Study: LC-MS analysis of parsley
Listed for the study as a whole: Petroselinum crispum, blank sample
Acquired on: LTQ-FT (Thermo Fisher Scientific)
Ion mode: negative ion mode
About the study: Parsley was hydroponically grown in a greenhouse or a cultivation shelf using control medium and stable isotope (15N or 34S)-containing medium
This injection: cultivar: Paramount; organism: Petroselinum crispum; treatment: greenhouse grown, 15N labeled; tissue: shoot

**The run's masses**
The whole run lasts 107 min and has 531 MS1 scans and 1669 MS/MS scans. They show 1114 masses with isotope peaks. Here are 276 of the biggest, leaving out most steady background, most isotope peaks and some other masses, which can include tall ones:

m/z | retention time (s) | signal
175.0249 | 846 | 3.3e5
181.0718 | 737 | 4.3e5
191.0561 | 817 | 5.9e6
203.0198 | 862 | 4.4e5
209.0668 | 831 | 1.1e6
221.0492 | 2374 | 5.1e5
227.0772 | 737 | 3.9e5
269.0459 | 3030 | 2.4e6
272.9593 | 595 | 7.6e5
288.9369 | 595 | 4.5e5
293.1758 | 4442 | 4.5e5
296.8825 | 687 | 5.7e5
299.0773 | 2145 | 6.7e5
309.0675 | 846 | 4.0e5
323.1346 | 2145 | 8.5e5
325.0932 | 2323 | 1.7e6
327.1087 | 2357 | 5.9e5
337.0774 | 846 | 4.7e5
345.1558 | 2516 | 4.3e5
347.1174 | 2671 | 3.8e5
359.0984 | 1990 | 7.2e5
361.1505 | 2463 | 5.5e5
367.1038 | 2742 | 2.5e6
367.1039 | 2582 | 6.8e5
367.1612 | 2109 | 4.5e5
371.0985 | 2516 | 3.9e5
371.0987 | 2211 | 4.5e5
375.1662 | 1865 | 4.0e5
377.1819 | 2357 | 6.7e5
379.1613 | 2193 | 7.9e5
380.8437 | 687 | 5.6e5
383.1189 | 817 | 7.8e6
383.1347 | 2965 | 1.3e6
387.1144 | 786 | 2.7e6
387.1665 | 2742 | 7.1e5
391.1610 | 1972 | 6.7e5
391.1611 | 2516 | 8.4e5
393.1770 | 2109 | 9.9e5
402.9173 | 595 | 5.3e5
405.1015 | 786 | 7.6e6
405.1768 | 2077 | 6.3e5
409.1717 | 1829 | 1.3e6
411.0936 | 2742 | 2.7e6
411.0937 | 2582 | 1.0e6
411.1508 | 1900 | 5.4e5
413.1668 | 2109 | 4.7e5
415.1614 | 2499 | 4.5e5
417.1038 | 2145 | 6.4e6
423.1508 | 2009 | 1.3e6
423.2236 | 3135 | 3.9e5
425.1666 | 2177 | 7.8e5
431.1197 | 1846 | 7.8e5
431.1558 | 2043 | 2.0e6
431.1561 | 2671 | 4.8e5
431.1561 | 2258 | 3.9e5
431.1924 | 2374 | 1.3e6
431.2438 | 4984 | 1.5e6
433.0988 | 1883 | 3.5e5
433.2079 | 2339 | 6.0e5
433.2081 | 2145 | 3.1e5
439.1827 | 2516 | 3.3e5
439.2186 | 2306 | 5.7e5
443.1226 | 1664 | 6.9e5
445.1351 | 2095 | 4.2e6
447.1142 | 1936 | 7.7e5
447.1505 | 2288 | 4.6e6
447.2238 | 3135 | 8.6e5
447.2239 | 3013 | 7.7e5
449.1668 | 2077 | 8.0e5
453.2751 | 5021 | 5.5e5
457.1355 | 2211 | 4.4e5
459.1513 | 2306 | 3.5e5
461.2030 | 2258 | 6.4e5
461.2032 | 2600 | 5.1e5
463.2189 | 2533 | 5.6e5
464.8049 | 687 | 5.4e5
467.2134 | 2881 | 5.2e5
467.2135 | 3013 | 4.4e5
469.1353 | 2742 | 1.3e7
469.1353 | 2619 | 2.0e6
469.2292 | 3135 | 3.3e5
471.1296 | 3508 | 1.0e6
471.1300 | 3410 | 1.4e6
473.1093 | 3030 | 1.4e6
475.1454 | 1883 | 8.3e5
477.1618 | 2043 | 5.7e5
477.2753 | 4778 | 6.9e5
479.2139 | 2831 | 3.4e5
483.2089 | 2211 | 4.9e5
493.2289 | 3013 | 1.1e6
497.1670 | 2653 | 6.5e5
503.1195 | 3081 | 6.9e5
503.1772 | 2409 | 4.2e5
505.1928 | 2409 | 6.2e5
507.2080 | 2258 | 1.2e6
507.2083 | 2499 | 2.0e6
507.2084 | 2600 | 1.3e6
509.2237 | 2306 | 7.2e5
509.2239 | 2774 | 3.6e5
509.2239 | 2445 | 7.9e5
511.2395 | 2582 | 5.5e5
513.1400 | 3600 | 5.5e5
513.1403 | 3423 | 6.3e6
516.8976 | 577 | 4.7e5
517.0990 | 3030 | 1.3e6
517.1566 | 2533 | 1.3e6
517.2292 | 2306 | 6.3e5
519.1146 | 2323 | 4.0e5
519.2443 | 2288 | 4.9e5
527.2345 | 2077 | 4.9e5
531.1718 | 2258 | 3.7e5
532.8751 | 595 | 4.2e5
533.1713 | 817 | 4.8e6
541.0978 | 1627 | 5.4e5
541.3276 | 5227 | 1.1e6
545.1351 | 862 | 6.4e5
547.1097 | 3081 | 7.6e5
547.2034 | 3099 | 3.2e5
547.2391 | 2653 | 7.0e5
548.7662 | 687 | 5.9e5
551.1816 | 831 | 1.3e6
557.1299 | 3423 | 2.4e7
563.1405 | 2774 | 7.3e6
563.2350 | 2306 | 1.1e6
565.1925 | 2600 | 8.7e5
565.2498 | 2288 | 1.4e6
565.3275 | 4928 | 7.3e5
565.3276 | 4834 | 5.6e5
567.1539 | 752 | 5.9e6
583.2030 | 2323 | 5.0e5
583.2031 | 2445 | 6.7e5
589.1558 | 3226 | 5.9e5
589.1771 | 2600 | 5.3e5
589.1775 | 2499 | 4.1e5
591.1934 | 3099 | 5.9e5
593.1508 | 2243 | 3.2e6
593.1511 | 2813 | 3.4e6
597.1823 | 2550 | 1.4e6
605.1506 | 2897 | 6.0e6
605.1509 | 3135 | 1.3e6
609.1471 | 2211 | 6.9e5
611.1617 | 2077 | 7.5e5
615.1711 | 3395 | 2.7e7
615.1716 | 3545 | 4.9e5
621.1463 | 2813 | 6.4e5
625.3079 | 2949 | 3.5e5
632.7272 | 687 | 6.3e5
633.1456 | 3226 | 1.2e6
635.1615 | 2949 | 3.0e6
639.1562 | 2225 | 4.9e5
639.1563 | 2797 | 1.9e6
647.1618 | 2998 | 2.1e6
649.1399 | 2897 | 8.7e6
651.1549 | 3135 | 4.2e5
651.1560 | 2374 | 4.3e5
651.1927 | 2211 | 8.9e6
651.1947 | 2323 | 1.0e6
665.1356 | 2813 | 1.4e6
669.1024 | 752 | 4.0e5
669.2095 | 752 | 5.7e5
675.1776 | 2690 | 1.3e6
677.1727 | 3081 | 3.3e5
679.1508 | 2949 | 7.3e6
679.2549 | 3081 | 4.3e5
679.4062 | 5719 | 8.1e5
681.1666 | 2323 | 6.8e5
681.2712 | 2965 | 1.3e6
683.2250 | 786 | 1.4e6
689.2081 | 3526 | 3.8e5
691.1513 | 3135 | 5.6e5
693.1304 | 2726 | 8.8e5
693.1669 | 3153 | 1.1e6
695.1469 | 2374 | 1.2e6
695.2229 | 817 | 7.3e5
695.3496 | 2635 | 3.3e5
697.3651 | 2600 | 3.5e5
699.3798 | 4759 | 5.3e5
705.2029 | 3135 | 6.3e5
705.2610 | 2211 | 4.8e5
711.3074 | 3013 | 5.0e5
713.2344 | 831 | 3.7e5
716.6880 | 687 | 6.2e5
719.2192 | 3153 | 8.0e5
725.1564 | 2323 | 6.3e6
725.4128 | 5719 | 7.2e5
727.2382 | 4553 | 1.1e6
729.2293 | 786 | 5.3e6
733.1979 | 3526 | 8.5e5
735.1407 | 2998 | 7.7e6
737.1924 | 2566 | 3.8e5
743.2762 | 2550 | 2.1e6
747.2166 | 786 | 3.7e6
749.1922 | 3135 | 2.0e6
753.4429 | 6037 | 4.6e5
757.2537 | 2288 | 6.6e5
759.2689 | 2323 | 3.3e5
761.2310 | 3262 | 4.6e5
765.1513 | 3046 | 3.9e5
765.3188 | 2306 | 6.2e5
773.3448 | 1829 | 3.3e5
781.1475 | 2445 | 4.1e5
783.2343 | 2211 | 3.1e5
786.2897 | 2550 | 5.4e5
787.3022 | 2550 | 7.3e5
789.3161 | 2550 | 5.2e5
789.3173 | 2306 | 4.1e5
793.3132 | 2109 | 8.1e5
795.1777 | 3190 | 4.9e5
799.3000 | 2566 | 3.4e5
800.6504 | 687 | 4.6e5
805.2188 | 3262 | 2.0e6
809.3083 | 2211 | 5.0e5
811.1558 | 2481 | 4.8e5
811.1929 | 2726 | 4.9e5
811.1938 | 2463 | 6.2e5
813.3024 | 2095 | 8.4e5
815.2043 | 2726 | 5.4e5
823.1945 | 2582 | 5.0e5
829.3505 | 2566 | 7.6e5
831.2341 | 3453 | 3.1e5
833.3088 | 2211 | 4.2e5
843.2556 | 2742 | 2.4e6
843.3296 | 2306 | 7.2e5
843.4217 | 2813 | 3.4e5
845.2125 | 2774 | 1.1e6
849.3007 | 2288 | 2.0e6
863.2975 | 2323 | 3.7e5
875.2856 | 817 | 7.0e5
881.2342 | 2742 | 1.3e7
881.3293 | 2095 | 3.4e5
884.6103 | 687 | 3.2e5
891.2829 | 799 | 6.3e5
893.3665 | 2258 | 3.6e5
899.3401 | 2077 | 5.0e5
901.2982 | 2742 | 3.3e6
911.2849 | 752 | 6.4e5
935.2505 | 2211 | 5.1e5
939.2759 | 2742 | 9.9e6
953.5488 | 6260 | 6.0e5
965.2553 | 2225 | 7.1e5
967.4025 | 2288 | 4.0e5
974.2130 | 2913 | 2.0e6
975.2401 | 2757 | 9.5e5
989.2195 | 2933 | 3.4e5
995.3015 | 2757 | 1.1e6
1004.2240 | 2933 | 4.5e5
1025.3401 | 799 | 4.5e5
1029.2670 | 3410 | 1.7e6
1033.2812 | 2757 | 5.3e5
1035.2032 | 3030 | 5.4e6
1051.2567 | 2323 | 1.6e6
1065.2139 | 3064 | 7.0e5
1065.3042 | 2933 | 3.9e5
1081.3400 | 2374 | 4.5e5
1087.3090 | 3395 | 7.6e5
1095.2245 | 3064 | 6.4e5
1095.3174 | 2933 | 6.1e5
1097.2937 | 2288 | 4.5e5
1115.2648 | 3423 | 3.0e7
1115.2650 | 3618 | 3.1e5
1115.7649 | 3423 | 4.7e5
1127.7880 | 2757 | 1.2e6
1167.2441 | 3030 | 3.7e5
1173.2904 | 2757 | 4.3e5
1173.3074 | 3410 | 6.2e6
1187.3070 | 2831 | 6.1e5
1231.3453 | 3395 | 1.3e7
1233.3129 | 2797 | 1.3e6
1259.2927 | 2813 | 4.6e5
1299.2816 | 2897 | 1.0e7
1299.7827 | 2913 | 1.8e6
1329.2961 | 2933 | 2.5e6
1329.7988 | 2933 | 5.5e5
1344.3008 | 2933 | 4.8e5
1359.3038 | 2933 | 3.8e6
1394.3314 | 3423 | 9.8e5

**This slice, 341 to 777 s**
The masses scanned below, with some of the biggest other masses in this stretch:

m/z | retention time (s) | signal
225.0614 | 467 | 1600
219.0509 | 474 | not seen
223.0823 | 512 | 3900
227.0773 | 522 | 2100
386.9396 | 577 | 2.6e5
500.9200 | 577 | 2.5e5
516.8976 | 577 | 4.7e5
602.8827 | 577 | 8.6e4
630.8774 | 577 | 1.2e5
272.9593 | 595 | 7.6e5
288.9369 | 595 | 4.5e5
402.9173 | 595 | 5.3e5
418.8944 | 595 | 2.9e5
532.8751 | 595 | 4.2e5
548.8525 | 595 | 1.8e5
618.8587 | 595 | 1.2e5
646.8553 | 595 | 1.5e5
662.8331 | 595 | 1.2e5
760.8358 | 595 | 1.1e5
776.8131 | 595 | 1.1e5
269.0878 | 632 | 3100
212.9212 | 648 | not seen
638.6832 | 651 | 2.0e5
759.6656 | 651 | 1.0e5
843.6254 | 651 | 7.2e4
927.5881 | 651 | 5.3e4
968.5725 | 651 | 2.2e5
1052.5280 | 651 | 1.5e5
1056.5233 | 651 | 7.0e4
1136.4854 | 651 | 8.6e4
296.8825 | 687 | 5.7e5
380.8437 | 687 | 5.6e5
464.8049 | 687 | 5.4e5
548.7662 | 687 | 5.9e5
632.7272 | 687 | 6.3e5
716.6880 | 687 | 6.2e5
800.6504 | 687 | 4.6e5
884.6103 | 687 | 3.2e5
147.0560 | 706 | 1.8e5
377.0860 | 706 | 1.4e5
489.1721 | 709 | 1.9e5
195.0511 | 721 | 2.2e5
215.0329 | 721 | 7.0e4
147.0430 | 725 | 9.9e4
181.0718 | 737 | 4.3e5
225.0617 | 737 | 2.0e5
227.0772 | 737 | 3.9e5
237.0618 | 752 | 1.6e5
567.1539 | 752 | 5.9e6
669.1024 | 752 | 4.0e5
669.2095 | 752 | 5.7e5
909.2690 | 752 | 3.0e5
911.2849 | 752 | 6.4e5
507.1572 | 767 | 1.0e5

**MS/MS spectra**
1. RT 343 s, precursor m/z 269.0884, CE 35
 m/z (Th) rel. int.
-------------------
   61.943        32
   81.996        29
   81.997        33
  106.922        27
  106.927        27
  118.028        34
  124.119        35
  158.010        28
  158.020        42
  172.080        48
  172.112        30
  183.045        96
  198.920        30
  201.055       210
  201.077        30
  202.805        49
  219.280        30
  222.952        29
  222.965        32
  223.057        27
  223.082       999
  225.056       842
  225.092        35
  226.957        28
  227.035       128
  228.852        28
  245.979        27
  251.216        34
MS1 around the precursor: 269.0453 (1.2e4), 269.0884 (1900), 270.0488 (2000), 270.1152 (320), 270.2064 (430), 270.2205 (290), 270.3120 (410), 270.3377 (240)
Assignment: Mass differences fit CH2O2 to 223.082. Best ion formula, uncertain: C9H17O9-. This scan alone may not settle the call. The spectrum may be mixed.

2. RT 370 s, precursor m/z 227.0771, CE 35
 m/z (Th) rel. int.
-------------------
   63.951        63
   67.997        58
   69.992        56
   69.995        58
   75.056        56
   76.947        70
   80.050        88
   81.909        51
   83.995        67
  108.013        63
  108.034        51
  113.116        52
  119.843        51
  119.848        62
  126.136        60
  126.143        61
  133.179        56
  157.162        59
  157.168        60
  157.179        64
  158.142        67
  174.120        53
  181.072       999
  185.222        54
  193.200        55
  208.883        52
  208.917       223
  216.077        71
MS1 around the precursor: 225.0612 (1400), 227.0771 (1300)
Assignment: Ion formula C7H15O8-; adduct and structure open. Confidence 0.92.

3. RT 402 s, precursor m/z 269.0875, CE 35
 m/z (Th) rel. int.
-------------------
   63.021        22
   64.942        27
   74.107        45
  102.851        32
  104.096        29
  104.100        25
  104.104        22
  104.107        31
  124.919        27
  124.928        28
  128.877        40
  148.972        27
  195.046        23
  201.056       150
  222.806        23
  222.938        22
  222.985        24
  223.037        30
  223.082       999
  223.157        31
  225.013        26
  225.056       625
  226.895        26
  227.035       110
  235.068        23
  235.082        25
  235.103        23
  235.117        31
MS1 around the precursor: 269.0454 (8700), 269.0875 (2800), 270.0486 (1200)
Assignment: Mass differences fit CH2O2 to 223.082. Best ion formula, uncertain: C9H17O9-. Another ion of the same compound would help confirm this. Confidence 0.71. The spectrum may be mixed.

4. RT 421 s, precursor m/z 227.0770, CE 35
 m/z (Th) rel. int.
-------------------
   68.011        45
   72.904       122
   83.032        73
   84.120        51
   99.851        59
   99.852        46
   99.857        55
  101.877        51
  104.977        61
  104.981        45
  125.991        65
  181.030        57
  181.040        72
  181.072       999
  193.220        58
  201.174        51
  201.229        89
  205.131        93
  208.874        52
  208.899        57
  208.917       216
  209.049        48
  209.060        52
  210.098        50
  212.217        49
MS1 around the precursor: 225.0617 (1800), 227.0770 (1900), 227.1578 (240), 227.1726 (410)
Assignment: Mass differences fit CH2O2 to 181.072. Best ion formula, uncertain: C7H15O8-. Confidence 0.85.

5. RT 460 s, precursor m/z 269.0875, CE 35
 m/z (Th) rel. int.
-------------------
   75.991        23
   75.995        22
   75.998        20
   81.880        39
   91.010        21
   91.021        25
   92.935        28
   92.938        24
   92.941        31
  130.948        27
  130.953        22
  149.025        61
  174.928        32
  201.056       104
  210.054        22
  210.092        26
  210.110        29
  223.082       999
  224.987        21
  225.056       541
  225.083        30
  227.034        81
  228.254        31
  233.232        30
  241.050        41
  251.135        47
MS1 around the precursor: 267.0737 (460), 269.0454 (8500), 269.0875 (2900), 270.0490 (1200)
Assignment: Ion formula C9H17O9-; adduct and structure open. Confidence 0.90.

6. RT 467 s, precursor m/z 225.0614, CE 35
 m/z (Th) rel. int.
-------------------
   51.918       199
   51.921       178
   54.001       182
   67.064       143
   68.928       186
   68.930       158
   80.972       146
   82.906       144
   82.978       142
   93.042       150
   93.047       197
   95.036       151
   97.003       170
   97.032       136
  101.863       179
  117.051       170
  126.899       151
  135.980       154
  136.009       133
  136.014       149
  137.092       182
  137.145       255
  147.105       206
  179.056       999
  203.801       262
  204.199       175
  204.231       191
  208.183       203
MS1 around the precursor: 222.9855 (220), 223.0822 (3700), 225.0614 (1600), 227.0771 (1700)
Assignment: Mass differences fit CH2O2 to 179.056. Best ion formula, uncertain: C7H13O8-. Some main peaks are unassigned, so the spectrum may be mixed.

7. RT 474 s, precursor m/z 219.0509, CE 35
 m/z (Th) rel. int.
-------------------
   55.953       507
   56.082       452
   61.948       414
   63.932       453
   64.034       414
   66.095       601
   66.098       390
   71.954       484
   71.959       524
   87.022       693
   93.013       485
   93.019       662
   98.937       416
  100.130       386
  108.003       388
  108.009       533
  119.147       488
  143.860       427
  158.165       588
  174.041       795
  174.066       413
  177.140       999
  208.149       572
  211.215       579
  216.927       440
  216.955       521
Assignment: Best ion formula, uncertain: C8H11O7-. This scan alone may not settle the call. Some main peaks are unassigned, so the spectrum may be mixed.

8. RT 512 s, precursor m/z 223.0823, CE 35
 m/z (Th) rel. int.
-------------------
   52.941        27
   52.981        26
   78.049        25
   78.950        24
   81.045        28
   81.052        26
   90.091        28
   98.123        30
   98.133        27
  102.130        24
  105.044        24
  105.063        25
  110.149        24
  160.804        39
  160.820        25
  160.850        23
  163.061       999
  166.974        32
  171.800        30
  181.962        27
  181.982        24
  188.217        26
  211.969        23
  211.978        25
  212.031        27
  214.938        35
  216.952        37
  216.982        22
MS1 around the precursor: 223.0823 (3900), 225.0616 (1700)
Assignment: Ion formula C8H15O7-; adduct and structure open. Confidence 0.91.

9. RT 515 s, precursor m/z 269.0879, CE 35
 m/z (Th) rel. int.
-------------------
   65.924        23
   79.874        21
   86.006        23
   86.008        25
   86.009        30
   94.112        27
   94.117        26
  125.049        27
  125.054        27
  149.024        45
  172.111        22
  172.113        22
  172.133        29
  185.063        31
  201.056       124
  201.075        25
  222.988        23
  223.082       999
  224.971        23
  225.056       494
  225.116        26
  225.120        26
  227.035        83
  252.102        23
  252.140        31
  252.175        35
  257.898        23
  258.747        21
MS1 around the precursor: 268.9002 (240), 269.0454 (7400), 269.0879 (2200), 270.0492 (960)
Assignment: Ion formula C9H17O9-; adduct and structure open. Confidence 0.90.

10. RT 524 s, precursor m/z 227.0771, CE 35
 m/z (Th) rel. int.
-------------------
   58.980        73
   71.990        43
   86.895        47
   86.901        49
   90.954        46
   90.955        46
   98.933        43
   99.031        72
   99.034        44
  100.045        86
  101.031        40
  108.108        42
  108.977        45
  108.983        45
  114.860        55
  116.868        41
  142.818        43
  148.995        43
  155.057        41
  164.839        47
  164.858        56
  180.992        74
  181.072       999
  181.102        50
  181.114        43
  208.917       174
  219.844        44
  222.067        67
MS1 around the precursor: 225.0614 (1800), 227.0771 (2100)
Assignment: Ion formula C7H15O8-; adduct and structure open. Confidence 0.94.

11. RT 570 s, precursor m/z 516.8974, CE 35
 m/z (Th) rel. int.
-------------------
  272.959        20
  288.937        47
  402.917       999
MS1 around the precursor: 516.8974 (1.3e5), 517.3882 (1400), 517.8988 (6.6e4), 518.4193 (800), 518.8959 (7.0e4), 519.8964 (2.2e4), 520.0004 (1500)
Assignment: Likely inorganic or metal-containing ion. Confidence 0.80.

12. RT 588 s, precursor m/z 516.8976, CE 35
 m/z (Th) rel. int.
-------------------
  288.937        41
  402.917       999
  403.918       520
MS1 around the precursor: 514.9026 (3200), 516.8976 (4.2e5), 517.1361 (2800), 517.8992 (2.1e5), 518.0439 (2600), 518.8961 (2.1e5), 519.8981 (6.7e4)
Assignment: Likely inorganic or metal-containing ion. Confidence 0.80.

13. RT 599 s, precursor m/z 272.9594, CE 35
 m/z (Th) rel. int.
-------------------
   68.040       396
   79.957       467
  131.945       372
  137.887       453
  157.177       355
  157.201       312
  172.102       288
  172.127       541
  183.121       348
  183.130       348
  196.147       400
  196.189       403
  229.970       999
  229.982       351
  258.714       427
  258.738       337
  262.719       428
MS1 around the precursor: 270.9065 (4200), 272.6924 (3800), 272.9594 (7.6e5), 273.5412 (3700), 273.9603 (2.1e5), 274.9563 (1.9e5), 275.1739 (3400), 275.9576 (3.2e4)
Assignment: Likely inorganic or metal-containing ion. This scan alone may not settle the call. Confidence 0.78.

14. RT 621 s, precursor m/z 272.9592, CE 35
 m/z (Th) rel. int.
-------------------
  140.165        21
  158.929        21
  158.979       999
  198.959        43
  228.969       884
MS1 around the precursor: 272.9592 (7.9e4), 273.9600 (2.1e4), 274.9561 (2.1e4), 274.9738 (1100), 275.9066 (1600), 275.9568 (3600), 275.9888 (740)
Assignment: Likely inorganic or metal-containing ion. Confidence 0.80.

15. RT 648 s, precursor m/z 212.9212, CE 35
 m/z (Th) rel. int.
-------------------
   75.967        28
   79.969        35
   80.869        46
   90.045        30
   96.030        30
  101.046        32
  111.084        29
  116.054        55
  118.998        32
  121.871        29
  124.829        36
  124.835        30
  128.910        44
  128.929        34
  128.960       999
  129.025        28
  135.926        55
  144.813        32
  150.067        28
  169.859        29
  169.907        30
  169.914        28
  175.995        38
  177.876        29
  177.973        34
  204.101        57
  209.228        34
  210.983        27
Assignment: Likely inorganic or metal-containing ion. Confidence 0.65.

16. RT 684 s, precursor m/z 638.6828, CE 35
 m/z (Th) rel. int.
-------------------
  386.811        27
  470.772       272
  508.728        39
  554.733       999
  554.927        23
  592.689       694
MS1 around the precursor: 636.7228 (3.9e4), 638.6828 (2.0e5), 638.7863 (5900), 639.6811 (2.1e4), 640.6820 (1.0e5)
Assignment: Likely inorganic or metal-containing ion. Confidence 0.65.

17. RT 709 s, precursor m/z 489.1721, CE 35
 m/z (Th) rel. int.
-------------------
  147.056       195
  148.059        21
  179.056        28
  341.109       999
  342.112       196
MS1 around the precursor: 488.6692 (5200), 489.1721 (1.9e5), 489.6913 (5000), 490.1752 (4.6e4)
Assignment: Formula candidates: C20H29N2O12-, score 0.85. Top candidate: [M-H]- of C20H30N2O12.

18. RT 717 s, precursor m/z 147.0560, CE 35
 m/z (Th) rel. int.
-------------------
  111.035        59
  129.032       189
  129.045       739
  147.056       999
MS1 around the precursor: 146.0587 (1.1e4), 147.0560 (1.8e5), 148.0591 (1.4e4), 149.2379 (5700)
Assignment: Mass differences fit H2O to 129.045. Formula candidates: C8H7N2O-, score 0.94. Top candidate: [M-H]- of C8H8N2O.

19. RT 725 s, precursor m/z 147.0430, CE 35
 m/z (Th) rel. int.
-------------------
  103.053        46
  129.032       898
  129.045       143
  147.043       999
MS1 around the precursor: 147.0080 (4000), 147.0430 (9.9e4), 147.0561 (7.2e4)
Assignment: Mass differences fit H2O to 129.032.

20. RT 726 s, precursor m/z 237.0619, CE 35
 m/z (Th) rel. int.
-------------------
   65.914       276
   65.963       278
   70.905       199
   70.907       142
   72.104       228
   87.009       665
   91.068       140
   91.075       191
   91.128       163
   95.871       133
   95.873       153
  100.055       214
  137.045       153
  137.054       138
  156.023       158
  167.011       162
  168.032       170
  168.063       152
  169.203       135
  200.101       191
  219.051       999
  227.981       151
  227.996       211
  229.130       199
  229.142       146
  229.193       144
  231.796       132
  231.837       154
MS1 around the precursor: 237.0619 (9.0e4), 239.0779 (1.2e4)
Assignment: Mass differences fit H2O to 219.051. Best ion formula, uncertain: C8H13O8-. Some main peaks are unassigned, so the spectrum may be mixed.

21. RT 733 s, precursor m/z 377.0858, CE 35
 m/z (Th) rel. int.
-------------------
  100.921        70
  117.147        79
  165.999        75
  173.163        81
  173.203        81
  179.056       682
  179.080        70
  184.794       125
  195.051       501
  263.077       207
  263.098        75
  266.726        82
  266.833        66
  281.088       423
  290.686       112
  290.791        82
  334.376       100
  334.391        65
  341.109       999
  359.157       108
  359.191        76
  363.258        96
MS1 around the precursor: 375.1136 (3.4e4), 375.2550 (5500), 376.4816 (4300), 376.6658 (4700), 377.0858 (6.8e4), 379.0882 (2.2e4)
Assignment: Mass differences fit HCl to 341.109.

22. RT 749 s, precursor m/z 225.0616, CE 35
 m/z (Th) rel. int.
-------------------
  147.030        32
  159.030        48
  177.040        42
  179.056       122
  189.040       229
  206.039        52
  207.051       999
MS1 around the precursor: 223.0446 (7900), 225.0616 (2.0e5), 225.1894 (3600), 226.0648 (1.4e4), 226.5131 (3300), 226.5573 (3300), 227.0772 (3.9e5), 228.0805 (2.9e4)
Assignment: Ion formula C7H13O8-; adduct and structure open. Confidence 1.00.

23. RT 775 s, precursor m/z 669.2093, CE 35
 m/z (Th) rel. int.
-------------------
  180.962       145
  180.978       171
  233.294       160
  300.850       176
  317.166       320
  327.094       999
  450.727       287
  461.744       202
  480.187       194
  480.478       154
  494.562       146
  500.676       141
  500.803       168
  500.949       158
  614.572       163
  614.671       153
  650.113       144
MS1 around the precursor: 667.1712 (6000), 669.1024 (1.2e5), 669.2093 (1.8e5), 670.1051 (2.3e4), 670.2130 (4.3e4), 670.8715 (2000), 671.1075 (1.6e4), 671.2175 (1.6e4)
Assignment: Formula candidates: C36H33N2O11-, score 0.20.

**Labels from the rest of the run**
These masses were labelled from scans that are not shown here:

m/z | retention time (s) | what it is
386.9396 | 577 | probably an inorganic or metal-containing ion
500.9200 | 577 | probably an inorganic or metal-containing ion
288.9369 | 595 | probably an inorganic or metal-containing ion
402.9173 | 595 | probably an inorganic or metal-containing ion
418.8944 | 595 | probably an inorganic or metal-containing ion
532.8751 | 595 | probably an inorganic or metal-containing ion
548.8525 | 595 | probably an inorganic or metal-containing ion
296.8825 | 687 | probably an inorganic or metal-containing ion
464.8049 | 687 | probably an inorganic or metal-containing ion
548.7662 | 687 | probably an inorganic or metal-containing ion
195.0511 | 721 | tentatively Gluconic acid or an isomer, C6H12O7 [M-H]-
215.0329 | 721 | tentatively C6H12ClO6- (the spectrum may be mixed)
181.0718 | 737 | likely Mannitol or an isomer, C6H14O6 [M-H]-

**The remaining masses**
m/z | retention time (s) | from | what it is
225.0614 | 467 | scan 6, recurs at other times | tentatively C7H13O8- (the spectrum may be mixed) (perhaps background, or a peak's tail)
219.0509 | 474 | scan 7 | tentatively C8H11O7- (the spectrum may be mixed) (not in the survey scan, so doubtful)
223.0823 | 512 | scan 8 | C8H15O7-
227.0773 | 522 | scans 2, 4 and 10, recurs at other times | C7H15O8- (perhaps background, or a peak's tail)
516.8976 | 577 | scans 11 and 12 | probably an inorganic or metal-containing ion
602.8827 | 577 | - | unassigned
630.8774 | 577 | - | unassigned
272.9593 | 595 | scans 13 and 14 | probably an inorganic or metal-containing ion
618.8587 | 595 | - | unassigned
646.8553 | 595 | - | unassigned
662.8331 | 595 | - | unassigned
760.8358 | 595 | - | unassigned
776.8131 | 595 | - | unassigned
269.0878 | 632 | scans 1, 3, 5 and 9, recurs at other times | tentatively C9H17O9- (the spectrum may be mixed) (perhaps background, or a peak's tail)
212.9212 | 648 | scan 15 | probably an inorganic or metal-containing ion (not in the survey scan, so doubtful)
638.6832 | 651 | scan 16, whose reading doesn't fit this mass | unassigned
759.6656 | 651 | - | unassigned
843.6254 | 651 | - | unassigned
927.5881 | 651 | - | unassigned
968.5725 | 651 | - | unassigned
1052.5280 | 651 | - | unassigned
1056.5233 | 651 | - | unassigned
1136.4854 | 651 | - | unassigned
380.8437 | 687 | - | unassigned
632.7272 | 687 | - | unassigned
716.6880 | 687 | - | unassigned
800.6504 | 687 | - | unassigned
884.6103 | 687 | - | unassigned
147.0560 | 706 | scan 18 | unassigned
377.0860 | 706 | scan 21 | unassigned
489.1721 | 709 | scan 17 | unassigned
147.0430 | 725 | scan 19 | unassigned
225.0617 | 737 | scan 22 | C7H13O8-
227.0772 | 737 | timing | probably [M+HCOO]- of the molecule that gives 181.0718 (likely Mannitol or an isomer)
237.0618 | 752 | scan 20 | tentatively C8H13O8- (the spectrum may be mixed)
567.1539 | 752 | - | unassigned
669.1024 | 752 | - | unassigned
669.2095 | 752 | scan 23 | unassigned
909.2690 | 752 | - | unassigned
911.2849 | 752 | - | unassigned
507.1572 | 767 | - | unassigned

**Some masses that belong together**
- At 737 s, 2 masses probably come from one molecule, likely Mannitol or an isomer (C6H14O6): 181.0718 [M-H]- and 227.0772 [M+HCOO]-.